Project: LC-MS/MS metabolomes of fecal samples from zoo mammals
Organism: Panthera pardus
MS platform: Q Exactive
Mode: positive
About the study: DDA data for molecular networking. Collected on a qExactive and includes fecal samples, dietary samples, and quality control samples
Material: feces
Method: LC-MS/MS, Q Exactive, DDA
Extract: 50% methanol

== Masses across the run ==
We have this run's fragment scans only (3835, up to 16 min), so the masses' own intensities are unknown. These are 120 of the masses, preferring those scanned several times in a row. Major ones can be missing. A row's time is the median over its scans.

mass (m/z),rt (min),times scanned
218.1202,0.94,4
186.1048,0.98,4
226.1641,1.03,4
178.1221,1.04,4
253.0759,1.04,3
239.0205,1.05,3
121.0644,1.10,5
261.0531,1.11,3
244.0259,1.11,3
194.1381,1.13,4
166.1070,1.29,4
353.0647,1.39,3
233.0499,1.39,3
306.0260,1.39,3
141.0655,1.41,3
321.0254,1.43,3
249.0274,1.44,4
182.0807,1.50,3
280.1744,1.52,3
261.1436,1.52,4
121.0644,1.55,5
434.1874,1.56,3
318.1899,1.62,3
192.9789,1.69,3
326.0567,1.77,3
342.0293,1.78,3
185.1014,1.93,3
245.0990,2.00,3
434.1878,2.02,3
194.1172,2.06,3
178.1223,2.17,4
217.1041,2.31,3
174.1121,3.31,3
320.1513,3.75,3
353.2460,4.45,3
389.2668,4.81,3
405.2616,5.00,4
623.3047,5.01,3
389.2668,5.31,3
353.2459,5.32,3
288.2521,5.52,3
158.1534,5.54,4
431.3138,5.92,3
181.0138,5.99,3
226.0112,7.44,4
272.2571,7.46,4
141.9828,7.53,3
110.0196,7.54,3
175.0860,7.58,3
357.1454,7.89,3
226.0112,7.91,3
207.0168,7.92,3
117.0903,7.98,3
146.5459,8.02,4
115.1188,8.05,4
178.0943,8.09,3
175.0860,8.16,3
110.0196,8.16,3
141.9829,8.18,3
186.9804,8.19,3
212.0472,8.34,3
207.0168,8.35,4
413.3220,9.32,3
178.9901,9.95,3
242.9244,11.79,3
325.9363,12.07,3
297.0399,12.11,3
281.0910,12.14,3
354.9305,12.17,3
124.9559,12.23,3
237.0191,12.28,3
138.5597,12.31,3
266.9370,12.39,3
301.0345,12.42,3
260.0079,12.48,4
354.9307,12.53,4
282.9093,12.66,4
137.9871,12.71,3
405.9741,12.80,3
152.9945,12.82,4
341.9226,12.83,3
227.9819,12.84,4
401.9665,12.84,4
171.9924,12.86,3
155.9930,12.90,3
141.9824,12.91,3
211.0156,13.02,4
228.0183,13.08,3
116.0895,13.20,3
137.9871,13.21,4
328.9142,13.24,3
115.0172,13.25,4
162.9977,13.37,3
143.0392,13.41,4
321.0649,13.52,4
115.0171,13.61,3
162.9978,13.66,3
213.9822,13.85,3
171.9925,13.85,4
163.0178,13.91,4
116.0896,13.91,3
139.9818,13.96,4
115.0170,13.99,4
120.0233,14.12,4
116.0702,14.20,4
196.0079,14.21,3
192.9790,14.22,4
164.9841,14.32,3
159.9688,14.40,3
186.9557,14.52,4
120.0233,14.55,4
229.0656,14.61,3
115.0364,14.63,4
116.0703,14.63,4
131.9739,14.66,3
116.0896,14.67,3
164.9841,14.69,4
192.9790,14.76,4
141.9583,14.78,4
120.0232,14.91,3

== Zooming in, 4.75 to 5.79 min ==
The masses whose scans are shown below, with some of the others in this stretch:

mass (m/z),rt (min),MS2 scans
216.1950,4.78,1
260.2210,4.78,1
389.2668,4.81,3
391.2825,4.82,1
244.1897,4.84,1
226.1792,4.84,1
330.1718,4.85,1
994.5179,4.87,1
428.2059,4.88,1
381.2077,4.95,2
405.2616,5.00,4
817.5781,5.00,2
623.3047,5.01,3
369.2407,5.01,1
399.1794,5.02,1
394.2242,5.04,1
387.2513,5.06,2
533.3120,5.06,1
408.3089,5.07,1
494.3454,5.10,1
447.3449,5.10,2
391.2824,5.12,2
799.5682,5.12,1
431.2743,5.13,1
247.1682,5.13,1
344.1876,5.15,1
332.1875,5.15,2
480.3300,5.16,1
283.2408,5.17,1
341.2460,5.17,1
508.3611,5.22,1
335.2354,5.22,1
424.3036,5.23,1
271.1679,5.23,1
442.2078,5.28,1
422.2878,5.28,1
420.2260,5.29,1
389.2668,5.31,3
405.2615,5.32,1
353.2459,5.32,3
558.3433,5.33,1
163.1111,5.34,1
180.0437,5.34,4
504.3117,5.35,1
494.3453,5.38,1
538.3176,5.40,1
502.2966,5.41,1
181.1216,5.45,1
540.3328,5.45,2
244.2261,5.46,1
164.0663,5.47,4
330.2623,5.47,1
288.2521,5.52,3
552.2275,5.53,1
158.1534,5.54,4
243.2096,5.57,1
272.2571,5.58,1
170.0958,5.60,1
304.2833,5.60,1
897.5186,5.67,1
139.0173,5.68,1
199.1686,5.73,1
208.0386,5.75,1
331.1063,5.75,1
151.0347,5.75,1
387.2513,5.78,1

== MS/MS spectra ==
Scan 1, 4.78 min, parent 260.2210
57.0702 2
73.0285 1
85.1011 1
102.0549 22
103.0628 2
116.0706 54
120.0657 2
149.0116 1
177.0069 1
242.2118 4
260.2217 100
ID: Likely formula C14H29NO3 ([M+H]+, ion C14H30NO3+). Confidence 0.90.
Peak formulas, by exact mass: 260.2217 = precursor; 242.2118 = C14H28NO2+; 116.0706 = C5H10NO2+; 102.0549 = C4H8NO2+

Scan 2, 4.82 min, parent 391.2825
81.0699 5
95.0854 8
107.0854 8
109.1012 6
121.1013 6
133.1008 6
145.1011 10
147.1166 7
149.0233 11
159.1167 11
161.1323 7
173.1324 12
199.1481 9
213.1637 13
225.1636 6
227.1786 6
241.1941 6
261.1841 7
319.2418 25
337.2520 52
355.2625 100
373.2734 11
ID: Likely formula C24H38O4 ([M+H]+, ion C24H39O4+). Confidence 0.78. Likely class: Steroids and steroid derivatives.
Possible structures for C24H38O4 [M+H]+ (probability): CC(CCC(=O)O)C1CCC2C3CC(=O)C4CC(O)CCC4(C)C3CCC12C (0.09); 3beta,7beta-Dihydroxychol-5-en-24-oic Acid, CC(CCC(=O)O)C1CCC2C3C(O)C=C4CC(O)CCC4(C)C3CCC12C (0.05); not listed (0.86)
Peak formulas, by exact mass: 373.2734 = C24H37O3+; 355.2625 = C24H35O2+; 337.2520 = C24H33O+; 319.2418 = C24H31+; 261.1841 = C17H25O2+; 241.1941 = C18H25+; 227.1786 = C17H23+; 213.1637 = C16H21+; 199.1481 = C15H19+; 173.1324 = C13H17+; 161.1323 = C12H17+; 159.1167 = C12H15+; 149.0233 = C8H5O3+; 147.1166 = C11H15+; 145.1011 = C11H13+; 133.1008 = C10H13+; 121.1013 = C9H13+; 109.1012 = C8H13+; 107.0854 = C8H11+; 95.0854 = C7H11+; 81.0699 = C6H9+

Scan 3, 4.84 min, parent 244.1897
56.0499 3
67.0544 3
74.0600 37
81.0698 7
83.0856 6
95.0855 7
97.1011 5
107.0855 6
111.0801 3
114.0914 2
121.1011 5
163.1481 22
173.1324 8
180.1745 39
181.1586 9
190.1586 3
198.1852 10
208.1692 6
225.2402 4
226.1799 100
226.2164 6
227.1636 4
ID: Likely formula C13H25NO3 ([M+H]+, ion C13H26NO3+). Confidence 0.97. Likely class: Fatty Acyls.
Possible structures for C13H25NO3 [M+H]+ (probability): 13-amino-13-oxotridecanoic acid, NC(=O)CCCCCCCCCCCC(=O)O (in silico) (0.21); not listed (0.79)
Peak formulas, by exact mass: 226.1799 = C13H24NO2+; 208.1692 = C13H22NO+; 198.1852 = C12H24NO+; 181.1586 = C12H21O+; 180.1745 = C12H22N+; 173.1324 = C13H17+; 163.1481 = C12H19+; 121.1011 = C9H13+; 107.0855 = C8H11+; 97.1011 = C7H13+; 95.0855 = C7H11+; 83.0856 = C6H11+; 81.0698 = C6H9+; 74.0600 = C3H8NO+

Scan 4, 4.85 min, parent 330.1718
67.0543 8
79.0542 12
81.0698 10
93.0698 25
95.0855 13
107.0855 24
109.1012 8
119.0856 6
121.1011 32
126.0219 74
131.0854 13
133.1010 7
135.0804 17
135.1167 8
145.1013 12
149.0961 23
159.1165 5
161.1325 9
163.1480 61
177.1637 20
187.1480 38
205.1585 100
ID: Tentatively the lipid FA 14:3 amide of taurine (C16H27NO4S, [M+H]+). Confidence 0.71.
Peak formulas, by exact mass: 205.1585 = C14H21O+; 187.1480 = C14H19+; 177.1637 = C13H21+; 163.1480 = C12H19+; 161.1325 = C12H17+; 159.1165 = C12H15+; 149.0961 = C10H13O+; 145.1013 = C11H13+; 135.1167 = C10H15+; 135.0804 = C9H11O+; 133.1010 = C10H13+; 131.0854 = C10H11+; 126.0219 = C2H8NO3S+; 121.1011 = C9H13+; 119.0856 = C9H11+; 109.1012 = C8H13+; 107.0855 = C8H11+; 95.0855 = C7H11+; 93.0698 = C7H9+; 81.0698 = C6H9+; 79.0542 = C6H7+; 67.0543 = C5H7+

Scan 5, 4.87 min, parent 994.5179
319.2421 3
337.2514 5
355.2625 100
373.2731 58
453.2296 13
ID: Ion formula probably C48H84NO16S2+. This ion alone may not settle the call. Confidence 0.89.
Peak formulas, by exact mass: 453.2296 = C24H37O6S+; 373.2731 = C24H37O3+; 355.2625 = C24H35O2+; 337.2514 = C24H33O+

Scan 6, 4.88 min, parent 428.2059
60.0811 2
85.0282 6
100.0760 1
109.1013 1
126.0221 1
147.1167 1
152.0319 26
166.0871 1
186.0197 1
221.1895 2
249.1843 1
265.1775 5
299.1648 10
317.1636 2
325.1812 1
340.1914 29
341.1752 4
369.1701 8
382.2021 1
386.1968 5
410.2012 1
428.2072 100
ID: Likely formula C19H35NO6S ([M+Na]+, ion C19H35NNaO6S+). This ion alone may not settle the call. Confidence 0.90.
Peak formulas, by exact mass: 428.2072 = precursor; 386.1968 = C17H33NNaO5S+; 369.1701 = C17H30NaO5S+; 341.1752 = C16H30NaO4S+; 340.1914 = C16H31NNaO3S+; 325.1812 = C16H30NaO3S+; 299.1648 = C14H28NaO3S+; 265.1775 = C14H26NaO3+; 221.1895 = C15H25O+; 186.0197 = C5H9NNaO3S+; 152.0319 = C5H7NNaO3+; 126.0221 = C2H8NO3S+; 85.0282 = C4H5O2+; 60.0811 = C3H10N+

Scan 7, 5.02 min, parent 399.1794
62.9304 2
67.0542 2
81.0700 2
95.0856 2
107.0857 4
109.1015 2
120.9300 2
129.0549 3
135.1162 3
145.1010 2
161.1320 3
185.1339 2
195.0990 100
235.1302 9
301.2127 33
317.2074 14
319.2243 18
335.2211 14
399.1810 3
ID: Likely formula C18H32O6S ([M+Na]+, ion C18H32NaO6S+). This scan alone may not settle the call. Confidence 0.87.
Peak formulas, by exact mass: 399.1810 = precursor; 319.2243 = C18H32NaO3+; 317.2074 = C18H30NaO3+; 301.2127 = C18H30NaO2+; 235.1302 = C12H20NaO3+; 195.0990 = C9H16NaO3+

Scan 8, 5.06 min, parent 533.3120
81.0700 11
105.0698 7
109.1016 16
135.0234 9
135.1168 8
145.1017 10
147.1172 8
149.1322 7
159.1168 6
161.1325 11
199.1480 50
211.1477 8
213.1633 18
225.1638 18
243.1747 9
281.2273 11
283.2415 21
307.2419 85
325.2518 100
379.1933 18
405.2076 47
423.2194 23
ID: By mass alone: 161.1325 C12H17+, 159.1168 C12H15+, 149.1322 C11H17+, 147.1172 C11H15+, 145.1017 C11H13+, 135.1168 C10H15+, 109.1016 C8H13+, 105.0698 C8H9+, 81.0700 C6H9+.

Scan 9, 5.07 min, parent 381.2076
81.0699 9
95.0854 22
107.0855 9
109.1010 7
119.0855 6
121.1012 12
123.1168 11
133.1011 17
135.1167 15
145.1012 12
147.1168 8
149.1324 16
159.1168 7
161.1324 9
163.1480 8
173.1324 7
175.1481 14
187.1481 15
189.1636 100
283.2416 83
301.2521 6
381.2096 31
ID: Ion formula probably C21H33O4S+. Confidence 0.74.
Peak formulas, by exact mass: 381.2096 = precursor; 301.2521 = C21H33O+; 283.2416 = C21H31+; 189.1636 = C14H21+; 187.1481 = C14H19+; 175.1481 = C13H19+; 173.1324 = C13H17+; 163.1480 = C12H19+; 161.1324 = C12H17+; 159.1168 = C12H15+; 149.1324 = C11H17+; 147.1168 = C11H15+; 145.1012 = C11H13+; 135.1167 = C10H15+; 133.1011 = C10H13+; 123.1168 = C9H15+; 121.1012 = C9H13+; 119.0855 = C9H11+; 109.1010 = C8H13+; 107.0855 = C8H11+; 95.0854 = C7H11+; 81.0699 = C6H9+

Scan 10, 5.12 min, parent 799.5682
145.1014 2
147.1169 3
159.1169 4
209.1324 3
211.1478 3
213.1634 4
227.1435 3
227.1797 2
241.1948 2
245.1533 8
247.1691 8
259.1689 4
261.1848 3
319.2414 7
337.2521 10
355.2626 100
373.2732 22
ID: Ion formula probably C48H79O9+. This ion alone may not settle the call. Confidence 0.90.
Peak formulas, by exact mass: 373.2732 = C24H37O3+; 355.2626 = C24H35O2+; 337.2521 = C24H33O+; 319.2414 = C24H31+; 247.1691 = C16H23O2+; 245.1533 = C16H21O2+; 213.1634 = C16H21+

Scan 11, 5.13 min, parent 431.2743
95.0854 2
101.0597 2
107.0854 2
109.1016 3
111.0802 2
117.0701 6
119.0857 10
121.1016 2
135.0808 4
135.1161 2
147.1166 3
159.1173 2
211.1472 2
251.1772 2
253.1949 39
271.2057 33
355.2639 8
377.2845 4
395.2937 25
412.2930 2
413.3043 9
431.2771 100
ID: Ion formula probably C24H40NaO5+. This ion alone may not settle the call.

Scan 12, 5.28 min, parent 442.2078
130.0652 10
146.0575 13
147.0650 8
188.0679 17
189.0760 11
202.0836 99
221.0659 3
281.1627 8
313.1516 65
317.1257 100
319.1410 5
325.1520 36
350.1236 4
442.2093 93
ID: Likely formula C25H29N3O3 ([M+Na]+, ion C25H29N3NaO3+). Confidence 0.78.
Peak formulas, by exact mass: 442.2093 = precursor; 325.1520 = C17H22N2NaO3+; 319.1410 = C18H20N2NaO2+; 317.1257 = C18H18N2NaO2+; 313.1516 = C16H22N2NaO3+; 281.1627 = C16H22N2NaO+; 202.0836 = C10H13NNaO2+; 189.0760 = C9H12NNaO2+•; 188.0679 = C9H11NNaO2+; 146.0575 = C7H9NNaO+; 130.0652 = C9H8N+

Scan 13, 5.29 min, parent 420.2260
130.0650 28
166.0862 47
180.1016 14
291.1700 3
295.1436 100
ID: Comes out with scan 12, and together they fit one molecule, C25H29N3O3, as [M+Na]+ there and [M+H]+ here. So this ion is probably C25H30N3O3+.
Peak formulas, by exact mass: 295.1436 = C18H19N2O2+; 180.1016 = C10H14NO2+; 166.0862 = C9H12NO2+; 130.0650 = C9H8N+

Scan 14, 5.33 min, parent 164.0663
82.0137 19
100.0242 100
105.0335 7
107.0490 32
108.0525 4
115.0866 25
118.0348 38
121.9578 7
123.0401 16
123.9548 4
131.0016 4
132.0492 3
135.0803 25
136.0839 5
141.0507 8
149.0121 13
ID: No annotation.

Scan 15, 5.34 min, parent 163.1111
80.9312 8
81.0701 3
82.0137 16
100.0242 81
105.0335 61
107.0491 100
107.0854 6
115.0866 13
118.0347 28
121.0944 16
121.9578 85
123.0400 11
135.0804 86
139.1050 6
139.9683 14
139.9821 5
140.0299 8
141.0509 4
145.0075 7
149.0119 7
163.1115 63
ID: Ion formula probably C11H15O+.

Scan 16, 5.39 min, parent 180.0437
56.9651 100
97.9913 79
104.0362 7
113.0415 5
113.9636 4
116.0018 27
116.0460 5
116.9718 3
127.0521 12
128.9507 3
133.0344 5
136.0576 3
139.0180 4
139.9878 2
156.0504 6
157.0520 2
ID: Reads as calcium adduct ion (CaC6H10N3O+). Confidence 0.94.

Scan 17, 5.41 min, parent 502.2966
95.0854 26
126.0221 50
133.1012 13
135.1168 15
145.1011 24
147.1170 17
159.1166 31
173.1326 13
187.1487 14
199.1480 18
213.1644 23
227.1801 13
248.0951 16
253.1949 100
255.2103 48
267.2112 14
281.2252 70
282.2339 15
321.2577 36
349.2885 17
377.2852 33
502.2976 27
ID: Ion formula probably C29H44NO4S+. May be an in-source fragment. Confidence 0.67.
Peak formulas, by exact mass: 502.2976 = precursor; 349.2885 = C26H37+; 321.2577 = C24H33+; 282.2339 = C21H30+•; 281.2252 = C21H29+; 267.2112 = C20H27+; 255.2103 = C19H27+; 253.1949 = C19H25+; 248.0951 = C10H18NO4S+; 227.1801 = C17H23+; 213.1644 = C16H21+; 199.1480 = C15H19+; 187.1487 = C14H19+; 173.1326 = C13H17+; 159.1166 = C12H15+; 147.1170 = C11H15+; 145.1011 = C11H13+; 135.1168 = C10H15+; 133.1012 = C10H13+; 126.0221 = C2H8NO3S+; 95.0854 = C7H11+

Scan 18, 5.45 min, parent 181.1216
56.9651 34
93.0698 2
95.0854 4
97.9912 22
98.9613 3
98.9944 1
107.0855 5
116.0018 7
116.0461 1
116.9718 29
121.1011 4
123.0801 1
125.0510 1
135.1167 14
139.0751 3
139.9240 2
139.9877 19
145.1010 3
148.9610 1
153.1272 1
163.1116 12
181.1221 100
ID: Ion formula C11H17O2+; adduct and structure open.

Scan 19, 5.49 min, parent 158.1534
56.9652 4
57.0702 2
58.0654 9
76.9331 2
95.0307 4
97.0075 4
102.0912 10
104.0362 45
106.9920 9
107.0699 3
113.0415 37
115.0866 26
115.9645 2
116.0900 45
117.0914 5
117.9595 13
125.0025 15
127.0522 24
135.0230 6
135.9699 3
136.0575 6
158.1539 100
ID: Ion formula probably C9H20NO+. Some main peaks are unassigned, so the spectrum may be mixed.

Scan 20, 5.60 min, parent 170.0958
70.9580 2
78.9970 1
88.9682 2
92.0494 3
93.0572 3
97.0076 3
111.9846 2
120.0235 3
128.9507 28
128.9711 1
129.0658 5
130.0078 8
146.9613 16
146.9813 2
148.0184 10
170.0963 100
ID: Ion formula probably C12H12N+.

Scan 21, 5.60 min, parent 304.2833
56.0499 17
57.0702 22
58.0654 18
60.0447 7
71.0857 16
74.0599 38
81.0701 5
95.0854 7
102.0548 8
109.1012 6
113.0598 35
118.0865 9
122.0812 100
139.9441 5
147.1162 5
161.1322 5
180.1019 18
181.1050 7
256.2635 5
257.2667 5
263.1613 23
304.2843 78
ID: Likely formula C17H37NO3 ([M+H]+, ion C17H38NO3+). Confidence 0.76. Likely class: Organonitrogen compounds.
Possible structures for C17H37NO3 [M+H]+ (probability): N,N-bis(2-hydroxyethyl)tridecan-1-amine oxide, CCCCCCCCCCCCC[N+]([O-])(CCO)CCO (0.49); not listed (0.51)
Peak formulas, by exact mass: 304.2843 = precursor; 256.2635 = C16H34NO+; 161.1322 = C12H17+; 147.1162 = C11H15+; 122.0812 = C4H12NO3+; 118.0865 = C5H12NO2+; 113.0598 = C6H9O2+; 109.1012 = C8H13+; 102.0548 = C4H8NO2+; 95.0854 = C7H11+; 81.0701 = C6H9+; 74.0599 = C3H8NO+; 71.0857 = C5H11+; 60.0447 = C2H6NO+; 58.0654 = C3H8N+; 57.0702 = C4H9+; 56.0499 = C3H6N+

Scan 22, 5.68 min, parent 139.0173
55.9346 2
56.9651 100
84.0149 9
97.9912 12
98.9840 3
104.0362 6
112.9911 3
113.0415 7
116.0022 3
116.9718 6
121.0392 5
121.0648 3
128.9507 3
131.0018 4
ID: Reads as calcium adduct ion (CaC4H7N2O+). Confidence 0.92.

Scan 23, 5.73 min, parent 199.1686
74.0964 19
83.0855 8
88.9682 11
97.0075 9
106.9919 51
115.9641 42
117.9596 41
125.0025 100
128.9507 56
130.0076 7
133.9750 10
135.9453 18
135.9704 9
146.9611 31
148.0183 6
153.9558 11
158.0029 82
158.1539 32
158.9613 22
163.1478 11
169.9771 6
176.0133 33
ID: Ion formula C12H23O2+; adduct and structure open. This scan alone may not settle the call. Some main peaks are unassigned, so the spectrum may be mixed.

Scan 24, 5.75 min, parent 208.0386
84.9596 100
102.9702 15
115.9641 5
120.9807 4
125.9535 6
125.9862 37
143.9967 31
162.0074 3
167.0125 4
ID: Reads as calcium adduct ion (CaC7H10N3O2+). Confidence 0.80.

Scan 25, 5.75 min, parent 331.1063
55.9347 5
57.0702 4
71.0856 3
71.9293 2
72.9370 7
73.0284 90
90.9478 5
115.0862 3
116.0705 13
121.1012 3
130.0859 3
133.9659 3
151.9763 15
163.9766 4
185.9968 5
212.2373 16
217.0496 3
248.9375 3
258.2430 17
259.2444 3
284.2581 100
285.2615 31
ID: Reads as iron adduct ion (FeC13H25NO5+). This scan alone may not settle the call. Confidence 0.75.

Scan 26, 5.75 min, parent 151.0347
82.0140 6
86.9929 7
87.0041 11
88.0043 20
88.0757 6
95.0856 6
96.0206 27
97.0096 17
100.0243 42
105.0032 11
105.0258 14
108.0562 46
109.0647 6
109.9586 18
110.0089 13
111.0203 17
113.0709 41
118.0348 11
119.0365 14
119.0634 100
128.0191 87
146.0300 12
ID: Unknown.

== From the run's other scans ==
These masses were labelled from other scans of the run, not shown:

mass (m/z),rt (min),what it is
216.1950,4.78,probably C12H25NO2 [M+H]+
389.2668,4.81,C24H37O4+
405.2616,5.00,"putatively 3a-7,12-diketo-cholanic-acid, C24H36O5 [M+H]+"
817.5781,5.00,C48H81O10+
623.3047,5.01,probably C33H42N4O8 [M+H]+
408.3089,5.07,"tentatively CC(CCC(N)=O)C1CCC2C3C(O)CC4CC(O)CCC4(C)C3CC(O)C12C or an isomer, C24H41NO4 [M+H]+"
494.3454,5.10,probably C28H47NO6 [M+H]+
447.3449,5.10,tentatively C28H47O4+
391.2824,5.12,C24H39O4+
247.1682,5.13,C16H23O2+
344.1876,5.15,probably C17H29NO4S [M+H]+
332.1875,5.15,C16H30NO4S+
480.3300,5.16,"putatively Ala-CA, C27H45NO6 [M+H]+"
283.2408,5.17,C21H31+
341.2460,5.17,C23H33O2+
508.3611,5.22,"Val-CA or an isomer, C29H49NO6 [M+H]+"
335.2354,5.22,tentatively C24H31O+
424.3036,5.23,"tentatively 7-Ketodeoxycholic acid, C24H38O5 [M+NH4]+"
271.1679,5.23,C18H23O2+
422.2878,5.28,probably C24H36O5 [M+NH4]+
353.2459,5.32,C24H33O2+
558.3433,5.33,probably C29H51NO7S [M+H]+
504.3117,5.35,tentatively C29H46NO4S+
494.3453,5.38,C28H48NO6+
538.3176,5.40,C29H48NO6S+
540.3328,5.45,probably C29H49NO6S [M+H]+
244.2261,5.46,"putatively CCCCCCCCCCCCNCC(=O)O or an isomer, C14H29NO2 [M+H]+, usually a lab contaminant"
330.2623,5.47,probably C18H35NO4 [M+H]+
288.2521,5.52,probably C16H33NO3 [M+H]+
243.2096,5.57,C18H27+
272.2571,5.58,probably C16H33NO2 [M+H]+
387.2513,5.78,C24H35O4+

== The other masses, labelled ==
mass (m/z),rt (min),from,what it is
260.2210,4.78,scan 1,probably C14H29NO3 [M+H]+
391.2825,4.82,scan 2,probably C24H38O4 [M+H]+
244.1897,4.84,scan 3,probably C13H25NO3 [M+H]+
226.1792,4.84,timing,probably [M+H-H2O]+ of the molecule that gives 244.1897 (C13H25NO3)
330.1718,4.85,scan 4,"tentatively FA 14:3 amide of taurine, C16H27NO4S [M+H]+"
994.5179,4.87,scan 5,tentatively C48H84NO16S2+
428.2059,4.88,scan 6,probably C19H35NO6S [M+Na]+
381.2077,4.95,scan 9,tentatively C21H33O4S+
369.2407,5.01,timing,"probably [M+H-2H2O]+ of the molecule that gives 405.2616 (putatively 3a-7,12-diketo-cholanic-acid)"
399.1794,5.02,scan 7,probably C18H32O6S [M+Na]+
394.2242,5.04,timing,probably [M+NH4]+ of the molecule that gives 399.1794 (C18H32O6S)
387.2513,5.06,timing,"probably [M+H-H2O]+ of the molecule that gives 405.2616 (putatively 3a-7,12-diketo-cholanic-acid)"
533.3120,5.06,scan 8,unlabelled
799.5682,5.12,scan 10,tentatively C48H79O9+
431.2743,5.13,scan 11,tentatively C24H40NaO5+
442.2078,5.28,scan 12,probably C25H29N3O3 [M+Na]+
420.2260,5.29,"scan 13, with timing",probably [M+H]+ of the molecule that gives 442.2078 (C25H29N3O3)
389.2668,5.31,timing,probably [M+H-H2O]+ of the molecule that gives 424.3036 (tentatively 7-Ketodeoxycholic acid)
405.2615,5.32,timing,probably [M+H]+ of the molecule that gives 422.2878 (C24H36O5)
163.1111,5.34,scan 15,tentatively C11H15O+
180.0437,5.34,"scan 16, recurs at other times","probably a calcium adduct ion (perhaps background, or a peak's tail)"
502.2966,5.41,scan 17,tentatively C29H44NO4S+
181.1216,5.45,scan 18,probably C11H17O2+
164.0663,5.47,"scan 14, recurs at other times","unlabelled (perhaps background, or a peak's tail)"
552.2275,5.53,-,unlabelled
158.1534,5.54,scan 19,tentatively C9H20NO+ (the spectrum may be mixed)
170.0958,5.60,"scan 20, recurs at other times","tentatively C12H12N+ (perhaps background, or a peak's tail)"
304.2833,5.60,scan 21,probably C17H37NO3 [M+H]+
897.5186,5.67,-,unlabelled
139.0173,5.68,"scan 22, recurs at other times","probably a calcium adduct ion (perhaps background, or a peak's tail)"
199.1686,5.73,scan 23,probably C12H23O2+ (the spectrum may be mixed)
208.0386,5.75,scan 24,probably a calcium adduct ion
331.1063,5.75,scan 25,probably an iron adduct ion
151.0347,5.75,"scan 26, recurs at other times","unlabelled (perhaps background, or a peak's tail)"

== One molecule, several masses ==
- At 4.84 min, 2 masses probably come from one molecule, C13H25NO3: 244.1897 [M+H]+ and 226.1792 [M+H-H2O]+.
- At 5.00 min, 3 masses probably come from one molecule, putatively 3a-7,12-diketo-cholanic-acid (C24H36O5): 405.2616 [M+H]+, 387.2513 [M+H-H2O]+ and 369.2407 [M+H-2H2O]+.
- At 5.02 min, 2 masses probably come from one molecule, C18H32O6S: 399.1794 [M+Na]+ and 394.2242 [M+NH4]+.
- At 5.23 min, 2 masses probably come from one molecule, tentatively 7-Ketodeoxycholic acid (C24H38O5): 424.3036 [M+NH4]+ and 389.2668 [M+H-H2O]+.
- At 5.28 min, 2 masses probably come from one molecule, C25H29N3O3: 442.2078 [M+Na]+ and 420.2260 [M+H]+.
- At 5.28 min, 2 masses probably come from one molecule, C24H36O5: 422.2878 [M+NH4]+ and 405.2615 [M+H]+.